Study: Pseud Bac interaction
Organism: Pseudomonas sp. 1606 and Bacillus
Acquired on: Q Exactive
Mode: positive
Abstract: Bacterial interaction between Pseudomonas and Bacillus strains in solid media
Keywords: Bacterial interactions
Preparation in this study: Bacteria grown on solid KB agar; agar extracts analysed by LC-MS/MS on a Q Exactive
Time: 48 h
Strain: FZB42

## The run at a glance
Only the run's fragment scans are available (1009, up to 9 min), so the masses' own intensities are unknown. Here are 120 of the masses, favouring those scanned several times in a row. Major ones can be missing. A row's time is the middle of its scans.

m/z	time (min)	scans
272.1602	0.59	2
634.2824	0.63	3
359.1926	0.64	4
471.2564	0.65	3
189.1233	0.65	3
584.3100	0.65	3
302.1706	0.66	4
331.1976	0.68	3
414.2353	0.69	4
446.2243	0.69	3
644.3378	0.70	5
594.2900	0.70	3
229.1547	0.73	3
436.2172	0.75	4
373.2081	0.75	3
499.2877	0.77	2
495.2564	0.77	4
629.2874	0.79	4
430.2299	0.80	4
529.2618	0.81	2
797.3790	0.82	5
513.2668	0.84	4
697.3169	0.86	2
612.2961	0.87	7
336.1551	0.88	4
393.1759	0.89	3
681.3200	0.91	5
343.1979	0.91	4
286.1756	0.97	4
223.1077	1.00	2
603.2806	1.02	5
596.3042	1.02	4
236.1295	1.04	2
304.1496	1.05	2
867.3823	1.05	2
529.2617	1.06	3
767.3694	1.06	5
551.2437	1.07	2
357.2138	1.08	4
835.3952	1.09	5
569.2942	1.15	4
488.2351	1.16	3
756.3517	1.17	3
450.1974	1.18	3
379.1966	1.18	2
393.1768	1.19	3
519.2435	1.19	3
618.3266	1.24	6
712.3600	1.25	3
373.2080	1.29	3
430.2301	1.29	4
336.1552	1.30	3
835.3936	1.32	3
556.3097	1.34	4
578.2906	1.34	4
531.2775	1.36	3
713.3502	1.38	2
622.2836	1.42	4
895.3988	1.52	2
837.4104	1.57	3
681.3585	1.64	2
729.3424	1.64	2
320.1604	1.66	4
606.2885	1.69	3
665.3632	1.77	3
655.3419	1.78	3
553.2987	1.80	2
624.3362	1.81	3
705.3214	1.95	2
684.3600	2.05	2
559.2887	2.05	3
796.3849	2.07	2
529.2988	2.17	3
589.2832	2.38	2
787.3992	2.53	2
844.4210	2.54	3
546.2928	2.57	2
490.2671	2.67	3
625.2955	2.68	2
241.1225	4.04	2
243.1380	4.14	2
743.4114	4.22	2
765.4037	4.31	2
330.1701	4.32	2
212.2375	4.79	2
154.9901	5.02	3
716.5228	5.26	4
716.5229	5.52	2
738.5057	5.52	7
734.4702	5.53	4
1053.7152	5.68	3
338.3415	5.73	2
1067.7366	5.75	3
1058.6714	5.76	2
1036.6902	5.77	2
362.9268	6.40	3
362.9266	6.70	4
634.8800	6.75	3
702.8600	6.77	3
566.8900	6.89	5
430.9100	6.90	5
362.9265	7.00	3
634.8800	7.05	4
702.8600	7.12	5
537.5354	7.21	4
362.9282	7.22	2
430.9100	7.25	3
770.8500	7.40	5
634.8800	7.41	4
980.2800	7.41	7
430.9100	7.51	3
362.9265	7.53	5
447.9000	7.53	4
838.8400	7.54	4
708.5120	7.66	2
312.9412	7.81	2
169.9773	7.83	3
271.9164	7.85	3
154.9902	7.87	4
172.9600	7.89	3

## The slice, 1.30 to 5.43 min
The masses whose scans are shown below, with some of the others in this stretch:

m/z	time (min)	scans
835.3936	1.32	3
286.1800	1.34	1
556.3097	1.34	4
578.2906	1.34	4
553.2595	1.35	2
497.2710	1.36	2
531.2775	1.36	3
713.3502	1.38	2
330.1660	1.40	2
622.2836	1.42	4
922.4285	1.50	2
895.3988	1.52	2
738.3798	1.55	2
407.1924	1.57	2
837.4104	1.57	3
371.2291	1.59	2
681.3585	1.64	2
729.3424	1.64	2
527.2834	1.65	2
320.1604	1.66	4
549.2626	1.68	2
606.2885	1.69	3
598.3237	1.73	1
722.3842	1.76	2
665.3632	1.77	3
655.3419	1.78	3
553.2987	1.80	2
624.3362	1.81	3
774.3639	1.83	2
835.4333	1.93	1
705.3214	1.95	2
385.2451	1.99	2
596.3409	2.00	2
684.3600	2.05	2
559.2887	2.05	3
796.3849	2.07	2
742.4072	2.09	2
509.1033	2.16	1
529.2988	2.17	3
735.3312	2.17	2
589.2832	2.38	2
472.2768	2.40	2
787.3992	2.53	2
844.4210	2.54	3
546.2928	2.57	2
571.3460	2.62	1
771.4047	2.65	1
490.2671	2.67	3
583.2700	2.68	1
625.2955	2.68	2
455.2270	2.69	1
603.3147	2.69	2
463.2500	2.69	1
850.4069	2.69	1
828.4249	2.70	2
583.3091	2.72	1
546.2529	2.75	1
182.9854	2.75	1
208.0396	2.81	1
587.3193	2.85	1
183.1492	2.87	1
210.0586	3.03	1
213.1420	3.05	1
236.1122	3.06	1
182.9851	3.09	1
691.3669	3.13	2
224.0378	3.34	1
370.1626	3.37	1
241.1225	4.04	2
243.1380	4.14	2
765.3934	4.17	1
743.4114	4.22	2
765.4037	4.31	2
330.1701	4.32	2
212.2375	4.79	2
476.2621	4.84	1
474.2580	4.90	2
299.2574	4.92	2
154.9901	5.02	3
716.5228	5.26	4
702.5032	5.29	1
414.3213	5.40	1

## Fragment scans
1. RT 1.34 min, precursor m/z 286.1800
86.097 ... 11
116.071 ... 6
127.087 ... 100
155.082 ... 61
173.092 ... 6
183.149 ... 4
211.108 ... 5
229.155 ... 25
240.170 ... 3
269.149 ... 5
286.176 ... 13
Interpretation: By mass alone: 116.071 C5H10NO2+, 86.097 C5H12N+.

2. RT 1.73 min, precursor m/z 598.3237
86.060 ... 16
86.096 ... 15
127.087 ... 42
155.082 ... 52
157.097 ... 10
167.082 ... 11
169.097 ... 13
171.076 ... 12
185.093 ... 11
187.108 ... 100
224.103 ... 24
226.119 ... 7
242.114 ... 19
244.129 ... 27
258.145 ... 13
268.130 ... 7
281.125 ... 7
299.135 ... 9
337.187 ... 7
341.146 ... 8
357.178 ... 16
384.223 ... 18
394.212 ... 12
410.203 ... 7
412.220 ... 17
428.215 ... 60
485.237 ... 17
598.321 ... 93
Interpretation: Tentative formulas, best first: C31H44N5O7+, score 0.79. Top candidate: [M+H]+ of C31H43N5O7. If C31H44N5O7+: assigned ions: 428.215 C18H30N5O7+, 412.220 C18H30N5O6+, 410.203 C18H28N5O6+, 394.212 C23H28N3O3+, 384.223 C17H30N5O5+, 357.178 C15H25N4O6+, 341.146 C14H21N4O6+, 337.187 C16H25N4O4+, 299.135 C12H19N4O5+, 281.125 C12H17N4O4+, 268.130 C12H18N3O4+, 258.145 C11H20N3O4+, 244.129 C10H18N3O4+, 242.114 C10H16N3O4+, 226.119 C10H16N3O3+, 224.103 C10H14N3O3+, 187.108 C8H15N2O3+, 185.093 C8H13N2O3+, 171.076 C7H11N2O3+, 169.097 C8H13N2O2+, 167.082 C8H11N2O2+, 157.097 C7H13N2O2+, 155.082 C7H11N2O2+, 127.087 C6H11N2O+, 86.096 C5H12N+, 86.060 C4H8NO+.

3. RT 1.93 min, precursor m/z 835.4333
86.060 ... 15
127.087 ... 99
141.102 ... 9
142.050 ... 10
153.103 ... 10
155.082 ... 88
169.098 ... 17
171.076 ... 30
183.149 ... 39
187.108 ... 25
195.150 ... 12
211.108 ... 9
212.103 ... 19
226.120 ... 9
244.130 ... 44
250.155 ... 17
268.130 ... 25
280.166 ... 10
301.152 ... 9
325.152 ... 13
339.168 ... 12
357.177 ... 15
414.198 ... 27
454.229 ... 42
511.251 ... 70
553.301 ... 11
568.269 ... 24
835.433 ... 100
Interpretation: Likely formula C37H58N10O12 ([M+H]+, ion C37H59N10O12+).
Peak assignments:
835.433 precursor
339.168 C16H19N8O+
325.152 C15H17N8O+
280.166 C14H22N3O3+
250.155 C13H20N3O2+
212.103 C9H14N3O3+
211.108 C10H15N2O3+
195.150 C11H19N2O+
187.108 C8H15N2O3+
183.149 C10H19N2O+
171.076 C7H11N2O3+
169.098 C8H13N2O2+
155.082 C7H11N2O2+
153.103 C8H13N2O+
142.050 C6H8NO3+
141.102 C7H13N2O+
127.087 C6H11N2O+
86.060 C4H8NO+

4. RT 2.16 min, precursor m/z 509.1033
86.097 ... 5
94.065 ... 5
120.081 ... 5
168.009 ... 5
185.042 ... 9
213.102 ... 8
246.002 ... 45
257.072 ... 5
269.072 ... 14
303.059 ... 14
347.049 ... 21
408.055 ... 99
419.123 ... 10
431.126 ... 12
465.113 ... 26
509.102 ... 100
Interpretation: Likely formula C20H26N2O8S2 ([M+Na]+, ion C20H26N2NaO8S2+). Likely class: Carboxylic acids and derivatives. Another ion of the same compound would help confirm this.
Peak assignments:
509.102 precursor
465.113 C19H26N2NaO6S2+ (CO2 lost)
431.126 C19H24N2NaO6S+ (CH2O2S lost)
408.055 C16H19NNaO6S2+ (C4H7NO2 lost)
213.102 C13H13N2O+
120.081 C8H10N+
94.065 C6H8N+
86.097 C5H12N+

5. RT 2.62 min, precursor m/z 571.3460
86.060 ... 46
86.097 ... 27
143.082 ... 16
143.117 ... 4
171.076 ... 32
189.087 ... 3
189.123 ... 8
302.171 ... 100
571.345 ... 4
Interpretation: Ion formula probably C26H47N6O8+. Likely class: Carboxylic acids and derivatives.
Peak assignments:
571.345 precursor
302.171 C13H24N3O5+
189.123 C8H17N2O3+
171.076 C7H11N2O3+
143.082 C6H11N2O2+
86.097 C5H12N+
86.060 C4H8NO+

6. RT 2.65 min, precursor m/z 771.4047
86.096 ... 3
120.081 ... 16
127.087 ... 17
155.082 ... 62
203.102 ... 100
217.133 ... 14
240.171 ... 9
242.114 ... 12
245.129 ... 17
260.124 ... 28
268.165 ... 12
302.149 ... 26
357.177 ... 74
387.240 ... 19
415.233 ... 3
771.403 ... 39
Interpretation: Ion formula probably C37H55N8O10+.
Peak assignments:
771.403 precursor
387.240 C21H31N4O3+
302.149 C16H20N3O3+
268.165 C13H22N3O3+
260.124 C10H18N3O5+
245.129 C14H17N2O2+
242.114 C10H16N3O4+
240.171 C12H22N3O2+
217.133 C13H17N2O+
203.102 C8H15N2O4+
155.082 C7H11N2O2+
127.087 C6H11N2O+
120.081 C8H10N+

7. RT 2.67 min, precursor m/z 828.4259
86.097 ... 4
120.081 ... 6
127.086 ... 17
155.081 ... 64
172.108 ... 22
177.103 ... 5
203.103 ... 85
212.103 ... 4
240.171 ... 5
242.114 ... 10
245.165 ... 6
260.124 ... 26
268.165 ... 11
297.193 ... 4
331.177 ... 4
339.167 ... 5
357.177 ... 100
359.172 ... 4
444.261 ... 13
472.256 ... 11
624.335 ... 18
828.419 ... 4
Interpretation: Likely formula C39H57N9O11 ([M+H]+, ion C39H58N9O11+). Likely class: Polypeptides.
Peak assignments:
828.419 precursor
624.335 C28H46N7O9+
357.177 C15H25N4O6+
339.167 C15H23N4O5+
331.177 C17H23N4O3+
297.193 C14H25N4O3+
268.165 C13H22N3O3+
260.124 C10H18N3O5+
245.165 C15H21N2O+
242.114 C10H16N3O4+
240.171 C12H22N3O2+
212.103 C9H14N3O3+
203.103 C8H15N2O4+
177.103 C10H13N2O+
172.108 C7H14N3O2+
155.081 C7H11N2O2+
127.086 C6H11N2O+
120.081 C8H10N+
86.097 C5H12N+

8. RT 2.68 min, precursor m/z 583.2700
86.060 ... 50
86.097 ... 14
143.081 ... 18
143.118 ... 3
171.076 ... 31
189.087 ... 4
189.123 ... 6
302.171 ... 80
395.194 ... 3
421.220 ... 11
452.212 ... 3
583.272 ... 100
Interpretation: By mass alone: 171.076 C7H11N2O3+, 143.081 C6H11N2O2+, 86.097 C5H12N+, 86.060 C4H8NO+.

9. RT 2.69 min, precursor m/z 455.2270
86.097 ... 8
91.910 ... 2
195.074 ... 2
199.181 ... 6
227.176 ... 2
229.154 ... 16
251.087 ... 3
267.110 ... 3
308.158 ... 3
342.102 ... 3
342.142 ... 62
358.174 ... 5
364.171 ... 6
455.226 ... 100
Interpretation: Likely formula C22H32N4O5 ([M+Na]+, ion C22H32N4NaO5+). A better scan would help confirm this.
Peak assignments:
455.226 precursor
358.174 C17H25N3NaO4+ (C5H7NO lost)
342.142 C16H21N3NaO4+ (C6H11NO lost)
308.158 C13H23N3NaO4+ (C9H9NO lost)
267.110 C14H16N2NaO2+ (C8H16N2O3 lost)
229.154 C11H21N2O3+
199.181 C11H23N2O+
86.097 C5H12N+

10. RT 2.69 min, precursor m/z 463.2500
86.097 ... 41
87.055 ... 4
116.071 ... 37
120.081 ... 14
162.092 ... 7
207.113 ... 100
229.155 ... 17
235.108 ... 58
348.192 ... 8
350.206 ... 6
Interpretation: By mass alone: 120.081 C8H10N+, 116.071 C5H10NO2+, 86.097 C5H12N+. Tentative formulas, best first: C17H39N2O12+, score 0.12.

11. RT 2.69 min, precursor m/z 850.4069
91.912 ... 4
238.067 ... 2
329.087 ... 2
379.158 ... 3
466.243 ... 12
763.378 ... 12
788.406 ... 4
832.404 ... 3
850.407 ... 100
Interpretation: Appears at about the same time as scan 7, and together they fit one molecule, C39H57N9O11, as [M+H]+ there and [M+Na]+ here. That would make the ion C39H57N9NaO11+.
Peak assignments:
850.407 precursor
788.406 C38H55N9NaO8+ (CH2O3 lost)
238.067 C6H12N3O7+

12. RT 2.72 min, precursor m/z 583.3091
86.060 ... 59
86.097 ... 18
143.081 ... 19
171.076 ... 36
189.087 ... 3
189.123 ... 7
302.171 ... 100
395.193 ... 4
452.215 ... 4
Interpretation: Ion formula probably C26H43N6O9+.
Peak assignments:
452.215 C20H30N5O7+ (C6H13NO2 lost)
302.171 C13H24N3O5+
189.123 C8H17N2O3+
171.076 C7H11N2O3+
143.081 C6H11N2O2+
86.097 C5H12N+
86.060 C4H8NO+

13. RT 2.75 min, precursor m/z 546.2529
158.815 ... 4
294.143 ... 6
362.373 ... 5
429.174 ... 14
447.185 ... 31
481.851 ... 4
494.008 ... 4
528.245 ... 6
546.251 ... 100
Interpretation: Likely formula C24H37N5O8 ([M+Na]+, ion C24H37N5NaO8+).
Peak assignments:
546.251 precursor
447.185 C19H28N4NaO7+ (C5H9NO lost)
429.174 C19H26N4NaO6+ (C5H11NO2 lost)
294.143 C12H21N3NaO4+

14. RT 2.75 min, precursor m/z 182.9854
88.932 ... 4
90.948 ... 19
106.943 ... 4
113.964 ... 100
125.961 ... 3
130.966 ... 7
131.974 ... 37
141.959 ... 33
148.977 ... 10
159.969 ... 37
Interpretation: Reads as inorganic or metal-containing ion.

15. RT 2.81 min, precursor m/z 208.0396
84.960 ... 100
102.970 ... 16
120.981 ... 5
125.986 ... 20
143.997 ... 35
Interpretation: Probably not a sample metabolite as such: calcium adduct ion, CaC7H10N3O2+.

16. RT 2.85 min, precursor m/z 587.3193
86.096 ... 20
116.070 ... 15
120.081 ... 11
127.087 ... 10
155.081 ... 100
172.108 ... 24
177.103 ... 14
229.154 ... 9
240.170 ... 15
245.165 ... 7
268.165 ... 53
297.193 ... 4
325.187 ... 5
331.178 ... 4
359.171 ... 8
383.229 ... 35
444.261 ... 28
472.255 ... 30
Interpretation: Likely formula C29H42N6O7 ([M+H]+, ion C29H43N6O7+). Likely class: Polypeptides.
Candidates for C29H42N6O7 [M+H]+, with the chance of each:
0.09 CCC(C)C(NC(=O)CNC(=O)C1CCCN1C(=O)C(Cc1ccccc1)NC(=O)CN)C(=O)N1CCCC1C(=O)O (in silico)
0.04 CC(C)CC(NC(=O)CNC(=O)C1CCCN1C(=O)C(Cc1ccccc1)NC(=O)CN)C(=O)N1CCCC1C(=O)O (in silico)
0.87 other
Peak assignments:
472.255 C24H34N5O5+ (C5H9NO2 lost)
444.261 C23H34N5O4+ (C6H9NO3 lost)
383.229 C18H31N4O5+
359.171 C18H23N4O4+
325.187 C15H25N4O4+
268.165 C13H22N3O3+
245.165 C15H21N2O+
240.170 C12H22N3O2+
229.154 C11H21N2O3+
177.103 C10H13N2O+
172.108 C7H14N3O2+
155.081 C7H11N2O2+
127.087 C6H11N2O+
120.081 C8H10N+
116.070 C5H10NO2+
86.096 C5H12N+

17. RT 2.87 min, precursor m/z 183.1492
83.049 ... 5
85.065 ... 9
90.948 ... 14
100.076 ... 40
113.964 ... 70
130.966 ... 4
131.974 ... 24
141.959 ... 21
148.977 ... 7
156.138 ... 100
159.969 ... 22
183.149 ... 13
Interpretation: Ion formula probably C10H19N2O+. Possibly formed in the source.

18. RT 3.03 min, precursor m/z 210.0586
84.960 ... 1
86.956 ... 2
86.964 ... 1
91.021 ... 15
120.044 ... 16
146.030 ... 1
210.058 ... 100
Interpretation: Tentatively Aerugine, OCC1CSC(c2ccccc2O)=N1 (C10H11NO2S, [M+H]+). Likely class: Phenols.
Candidates for C10H11NO2S [M+H]+, with the chance of each:
0.61 Aerugine, OCC1CSC(c2ccccc2O)=N1
0.39 other
Peak assignments:
210.058 precursor
120.044 C7H6NO+ (C3H6OS lost)
91.021 C3H7OS+ (C7H5NO lost)

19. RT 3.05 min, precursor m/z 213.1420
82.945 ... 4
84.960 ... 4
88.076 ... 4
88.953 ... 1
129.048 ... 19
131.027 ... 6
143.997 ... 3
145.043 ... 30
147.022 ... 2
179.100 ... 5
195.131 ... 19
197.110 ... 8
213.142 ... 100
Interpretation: Losses from the precursor: H2O to 195.131.

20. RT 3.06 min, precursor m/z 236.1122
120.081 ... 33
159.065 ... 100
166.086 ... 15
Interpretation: Ion formula C9H18NO6+; adduct and structure open. A better scan would help confirm this.
Peak assignments:
159.065 C7H11O4+ (C2H7NO2 lost)

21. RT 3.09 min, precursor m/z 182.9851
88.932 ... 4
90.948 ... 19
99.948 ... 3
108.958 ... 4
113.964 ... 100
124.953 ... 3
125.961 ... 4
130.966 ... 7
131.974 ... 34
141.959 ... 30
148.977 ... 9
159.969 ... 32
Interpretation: Reads as inorganic or metal-containing ion.

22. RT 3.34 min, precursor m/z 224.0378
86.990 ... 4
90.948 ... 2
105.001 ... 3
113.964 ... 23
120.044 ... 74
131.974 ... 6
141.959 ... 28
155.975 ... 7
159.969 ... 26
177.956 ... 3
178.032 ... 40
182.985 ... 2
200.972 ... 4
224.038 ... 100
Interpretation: Tentatively Dihydroaeruginoic acid, O=C(O)C1CSC(c2ccccc2O)=N1 (C10H9NO3S, [M+H]+). Likely class: Carboxylic acids and derivatives.
Candidates for C10H9NO3S [M+H]+, with the chance of each:
0.66 Dihydroaeruginoic acid, O=C(O)C1CSC(c2ccccc2O)=N1
0.04 O=C(O)C1CSC(c2ccc(O)cc2)=N1
0.04 O=C(O)C1CN=C(c2cccc(O)c2)S1
0.03 O=C(O)C1CN=C(c2ccccc2O)S1
0.23 other
Peak assignments:
224.038 precursor
178.032 C9H8NOS+ (CH2O2 lost)
141.959 C4NO3S+ (C6H10 lost)
131.974 C3H2NO3S+ (C7H8 lost)
120.044 C7H6NO+ (C3H4O2S lost)
113.964 C3NO2S+ (C7H10O lost)
105.001 C3H5O2S+ (C7H5NO lost)
86.990 C3H3OS+ (C7H7NO2 lost)

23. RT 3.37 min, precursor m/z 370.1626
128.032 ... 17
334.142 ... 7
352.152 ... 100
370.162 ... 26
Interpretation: Ion formula probably C19H25NNaO5+.
Peak assignments:
370.162 precursor
352.152 C19H23NNaO4+ (H2O lost)
128.032 C3H7NNaO3+

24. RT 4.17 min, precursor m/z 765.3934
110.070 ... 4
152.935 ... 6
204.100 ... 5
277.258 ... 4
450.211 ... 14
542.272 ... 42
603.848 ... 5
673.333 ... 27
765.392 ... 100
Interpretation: Likely formula C40H58N2O11 ([M+Na]+, ion C40H58N2NaO11+). Another ion of the same compound would help confirm this.
Peak assignments:
765.392 precursor
542.272 C28H41NNaO8+
204.100 C10H15NNaO2+

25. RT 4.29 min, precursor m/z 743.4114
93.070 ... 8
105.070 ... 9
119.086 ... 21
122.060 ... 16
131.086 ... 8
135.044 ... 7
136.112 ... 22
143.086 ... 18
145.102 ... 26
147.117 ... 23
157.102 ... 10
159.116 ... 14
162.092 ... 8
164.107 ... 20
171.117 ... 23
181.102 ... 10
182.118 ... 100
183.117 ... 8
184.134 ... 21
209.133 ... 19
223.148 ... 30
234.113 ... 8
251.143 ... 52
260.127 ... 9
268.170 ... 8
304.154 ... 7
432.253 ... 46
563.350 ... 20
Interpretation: Elutes with scan 24, and together they fit one molecule, C40H58N2O11, as [M+Na]+ there and [M+H]+ here. [M+H]+ of C40H58N2O11; a weak lead is CC(C=CC=CC=CCNC(=O)C(CC(C)C)OC1OC(CO)C(O)C(O)C1O)=CC=CC=C(C)C(O)CC(=O)NC(C)=CC=CC=CC(C)C(=O)O or something close to it.
Candidates for C40H58N2O11 [M+H]+, with the chance of each:
0.35 CC(C=CC=CC=CCNC(=O)C(CC(C)C)OC1OC(CO)C(O)C(O)C1O)=CC=CC=C(C)C(O)CC(=O)NC(C)=CC=CC=CC(C)C(=O)O
0.08 CC(C=CC=CC=CCNC(=O)C(O)CC(C)C)=CC=CC=C(C)C(O)CC(=O)NC(C)=CC=CC=CC(C)C(=O)OC1OC(CO)C(O)C(O)C1O
0.57 other
Peak assignments:
432.253 C28H34NO3+
304.154 C17H22NO4+
268.170 C18H22NO+
251.143 C18H19O+
234.113 C13H16NO3+
223.148 C17H19+
209.133 C16H17+
184.134 C10H18NO2+
183.117 C14H15+
182.118 C10H16NO2+
181.102 C14H13+
171.117 C13H15+
164.107 C10H14NO+
162.092 C10H12NO+
159.116 C12H15+
157.102 C12H13+
147.117 C11H15+
145.102 C11H13+
143.086 C11H11+
136.112 C9H14N+
135.044 C8H7O2+
131.086 C10H11+
122.060 C7H8NO+
119.086 C9H11+
105.070 C8H9+
93.070 C7H9+

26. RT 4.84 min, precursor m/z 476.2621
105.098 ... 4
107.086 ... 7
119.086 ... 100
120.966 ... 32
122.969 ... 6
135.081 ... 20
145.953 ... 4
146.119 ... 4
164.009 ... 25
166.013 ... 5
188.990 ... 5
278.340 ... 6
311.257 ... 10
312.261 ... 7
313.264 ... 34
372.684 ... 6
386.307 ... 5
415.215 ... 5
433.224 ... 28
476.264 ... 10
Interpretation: By mass alone: 135.081 C9H11O+, 119.086 C9H11+, 107.086 C8H11+.

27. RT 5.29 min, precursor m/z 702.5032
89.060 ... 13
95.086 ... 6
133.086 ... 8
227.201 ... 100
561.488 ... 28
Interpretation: [M+NH4]+ of C34H68O13; probably CCCCCCCCCCCC(=O)OCCOCCOCCOCCOCCOCCOCCOCCOCCOCCOCCO or a near isomer. Likely class: Fatty Acyls.
Peak assignments:
227.201 C14H27O2+
133.086 C6H13O3+
95.086 C7H11+
89.060 C4H9O2+

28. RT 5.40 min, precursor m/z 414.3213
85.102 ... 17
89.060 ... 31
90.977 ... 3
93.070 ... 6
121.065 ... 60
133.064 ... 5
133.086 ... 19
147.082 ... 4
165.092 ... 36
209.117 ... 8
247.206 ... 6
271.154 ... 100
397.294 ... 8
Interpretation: Likely formula C23H40O5 ([M+NH4]+, ion C23H44NO5+).
Peak assignments:
397.294 C23H41O5+ (NH3 lost)
271.154 C14H23O5+ (C9H21N lost)
209.117 C12H17O3+
165.092 C10H13O2+
133.064 C9H9O+
121.065 C8H9O+
93.070 C7H9+
85.102 C6H13+

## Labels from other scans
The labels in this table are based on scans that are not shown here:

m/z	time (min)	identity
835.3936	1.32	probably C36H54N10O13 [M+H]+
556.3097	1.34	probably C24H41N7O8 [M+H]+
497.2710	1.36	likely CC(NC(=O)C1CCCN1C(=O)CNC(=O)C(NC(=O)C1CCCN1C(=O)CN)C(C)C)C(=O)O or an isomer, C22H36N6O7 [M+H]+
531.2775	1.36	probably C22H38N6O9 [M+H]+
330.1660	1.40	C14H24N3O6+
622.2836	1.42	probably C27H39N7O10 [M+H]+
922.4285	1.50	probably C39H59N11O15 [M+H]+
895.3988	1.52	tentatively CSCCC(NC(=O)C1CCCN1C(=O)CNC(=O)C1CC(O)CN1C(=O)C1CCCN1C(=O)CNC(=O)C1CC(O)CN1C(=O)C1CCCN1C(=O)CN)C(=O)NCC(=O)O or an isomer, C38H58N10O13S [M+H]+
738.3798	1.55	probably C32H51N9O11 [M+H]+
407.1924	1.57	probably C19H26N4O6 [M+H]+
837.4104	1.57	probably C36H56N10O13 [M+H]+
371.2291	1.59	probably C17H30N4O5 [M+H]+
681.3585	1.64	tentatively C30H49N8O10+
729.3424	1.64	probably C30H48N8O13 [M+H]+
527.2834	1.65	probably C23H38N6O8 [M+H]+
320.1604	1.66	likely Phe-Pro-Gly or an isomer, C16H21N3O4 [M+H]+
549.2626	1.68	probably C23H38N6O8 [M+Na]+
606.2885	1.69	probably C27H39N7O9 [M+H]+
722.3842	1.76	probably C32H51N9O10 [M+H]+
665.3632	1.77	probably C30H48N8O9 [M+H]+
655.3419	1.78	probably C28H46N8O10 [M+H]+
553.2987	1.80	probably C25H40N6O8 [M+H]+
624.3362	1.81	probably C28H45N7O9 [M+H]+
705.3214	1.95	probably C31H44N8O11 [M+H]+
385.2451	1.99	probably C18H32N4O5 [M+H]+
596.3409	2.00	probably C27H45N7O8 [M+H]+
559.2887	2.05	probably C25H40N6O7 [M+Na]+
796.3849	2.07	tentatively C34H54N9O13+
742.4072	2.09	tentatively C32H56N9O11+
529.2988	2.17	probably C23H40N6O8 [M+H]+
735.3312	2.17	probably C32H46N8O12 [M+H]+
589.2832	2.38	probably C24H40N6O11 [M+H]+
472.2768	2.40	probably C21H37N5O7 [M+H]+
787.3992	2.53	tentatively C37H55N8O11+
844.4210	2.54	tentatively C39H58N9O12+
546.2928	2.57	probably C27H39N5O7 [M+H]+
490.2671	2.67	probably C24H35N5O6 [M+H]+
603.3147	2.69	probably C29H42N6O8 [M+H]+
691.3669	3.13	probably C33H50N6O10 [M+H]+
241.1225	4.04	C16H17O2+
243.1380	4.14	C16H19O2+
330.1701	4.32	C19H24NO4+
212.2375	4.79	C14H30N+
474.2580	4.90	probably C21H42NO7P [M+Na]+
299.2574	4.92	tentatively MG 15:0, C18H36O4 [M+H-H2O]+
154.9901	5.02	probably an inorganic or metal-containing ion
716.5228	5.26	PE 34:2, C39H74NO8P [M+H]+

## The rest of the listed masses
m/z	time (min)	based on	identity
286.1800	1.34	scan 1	unlabelled
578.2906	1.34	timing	probably [M+Na]+ of the molecule that gives 556.3097 (C24H41N7O8)
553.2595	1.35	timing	probably [M+Na]+ of the molecule that gives 531.2775 (C22H38N6O9)
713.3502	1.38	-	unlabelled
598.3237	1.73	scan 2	unlabelled
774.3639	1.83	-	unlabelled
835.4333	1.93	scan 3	probably C37H58N10O12 [M+H]+
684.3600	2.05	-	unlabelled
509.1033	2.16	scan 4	probably C20H26N2O8S2 [M+Na]+
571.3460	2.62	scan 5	tentatively C26H47N6O8+
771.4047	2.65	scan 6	tentatively C37H55N8O10+
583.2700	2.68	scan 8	unlabelled
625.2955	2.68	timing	probably [M+Na]+ of the molecule that gives 603.3147 (C29H42N6O8)
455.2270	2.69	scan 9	probably C22H32N4O5 [M+Na]+
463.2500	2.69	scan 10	unlabelled
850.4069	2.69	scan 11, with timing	probably [M+Na]+ of the molecule that gives 828.4249 (C39H57N9O11)
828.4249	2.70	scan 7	probably C39H57N9O11 [M+H]+
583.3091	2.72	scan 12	tentatively C26H43N6O9+
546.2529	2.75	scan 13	probably C24H37N5O8 [M+Na]+
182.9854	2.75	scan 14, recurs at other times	probably an inorganic or metal-containing ion (perhaps background, or a peak's tail)
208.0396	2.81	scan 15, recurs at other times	probably a calcium adduct ion (perhaps background, or a peak's tail)
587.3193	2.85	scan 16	probably C29H42N6O7 [M+H]+
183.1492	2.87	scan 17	tentatively C10H19N2O+
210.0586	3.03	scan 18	tentatively Aerugine, C10H11NO2S [M+H]+
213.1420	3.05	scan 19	unlabelled
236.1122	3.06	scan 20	probably C9H18NO6+
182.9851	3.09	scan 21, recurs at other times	probably an inorganic or metal-containing ion (perhaps background, or a peak's tail)
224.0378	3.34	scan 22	tentatively Dihydroaeruginoic acid, C10H9NO3S [M+H]+
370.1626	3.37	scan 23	tentatively C19H25NNaO5+
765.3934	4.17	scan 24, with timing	probably [M+Na]+ of the molecule that gives 743.4114 (C40H58N2O11)
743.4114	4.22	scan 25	tentatively CC(C=CC=CC=CCNC(=O)C(CC(C)C)OC1OC(CO)C(O)C(O)C1O)=CC=CC=C(C)C(O)CC(=O)NC(C)=CC=CC=CC(C)C(=O)O or an isomer, C40H58N2O11 [M+H]+
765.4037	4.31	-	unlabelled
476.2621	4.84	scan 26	unlabelled
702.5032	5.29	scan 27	likely CCCCCCCCCCCC(=O)OCCOCCOCCOCCOCCOCCOCCOCCOCCOCCOCCO or an isomer, C34H68O13 [M+NH4]+, usually a lab contaminant
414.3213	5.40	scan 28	probably C23H40O5 [M+NH4]+

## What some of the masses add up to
- At 1.34 min, 2 masses probably come from one molecule, C24H41N7O8: 556.3097 [M+H]+ and 578.2906 [M+Na]+.
- At 1.36 min, 2 masses probably come from one molecule, C22H38N6O9: 531.2775 [M+H]+ and 553.2595 [M+Na]+.
- At 2.69 min, 2 masses probably come from one molecule, C29H42N6O8: 603.3147 [M+H]+ and 625.2955 [M+Na]+.
- At 2.70 min, 2 masses probably come from one molecule, C39H57N9O11: 828.4249 [M+H]+ and 850.4069 [M+Na]+.
- At 4.22 min, 2 masses probably come from one molecule, tentatively CC(C=CC=CC=CCNC(=O)C(CC(C)C)OC1OC(CO)C(O)C(O)C1O)=CC=CC=C(C)C(O)CC(=O)NC(C)=CC=CC=CC(C)C(=O)O or an isomer (C40H58N2O11): 743.4114 [M+H]+ and 765.3934 [M+Na]+.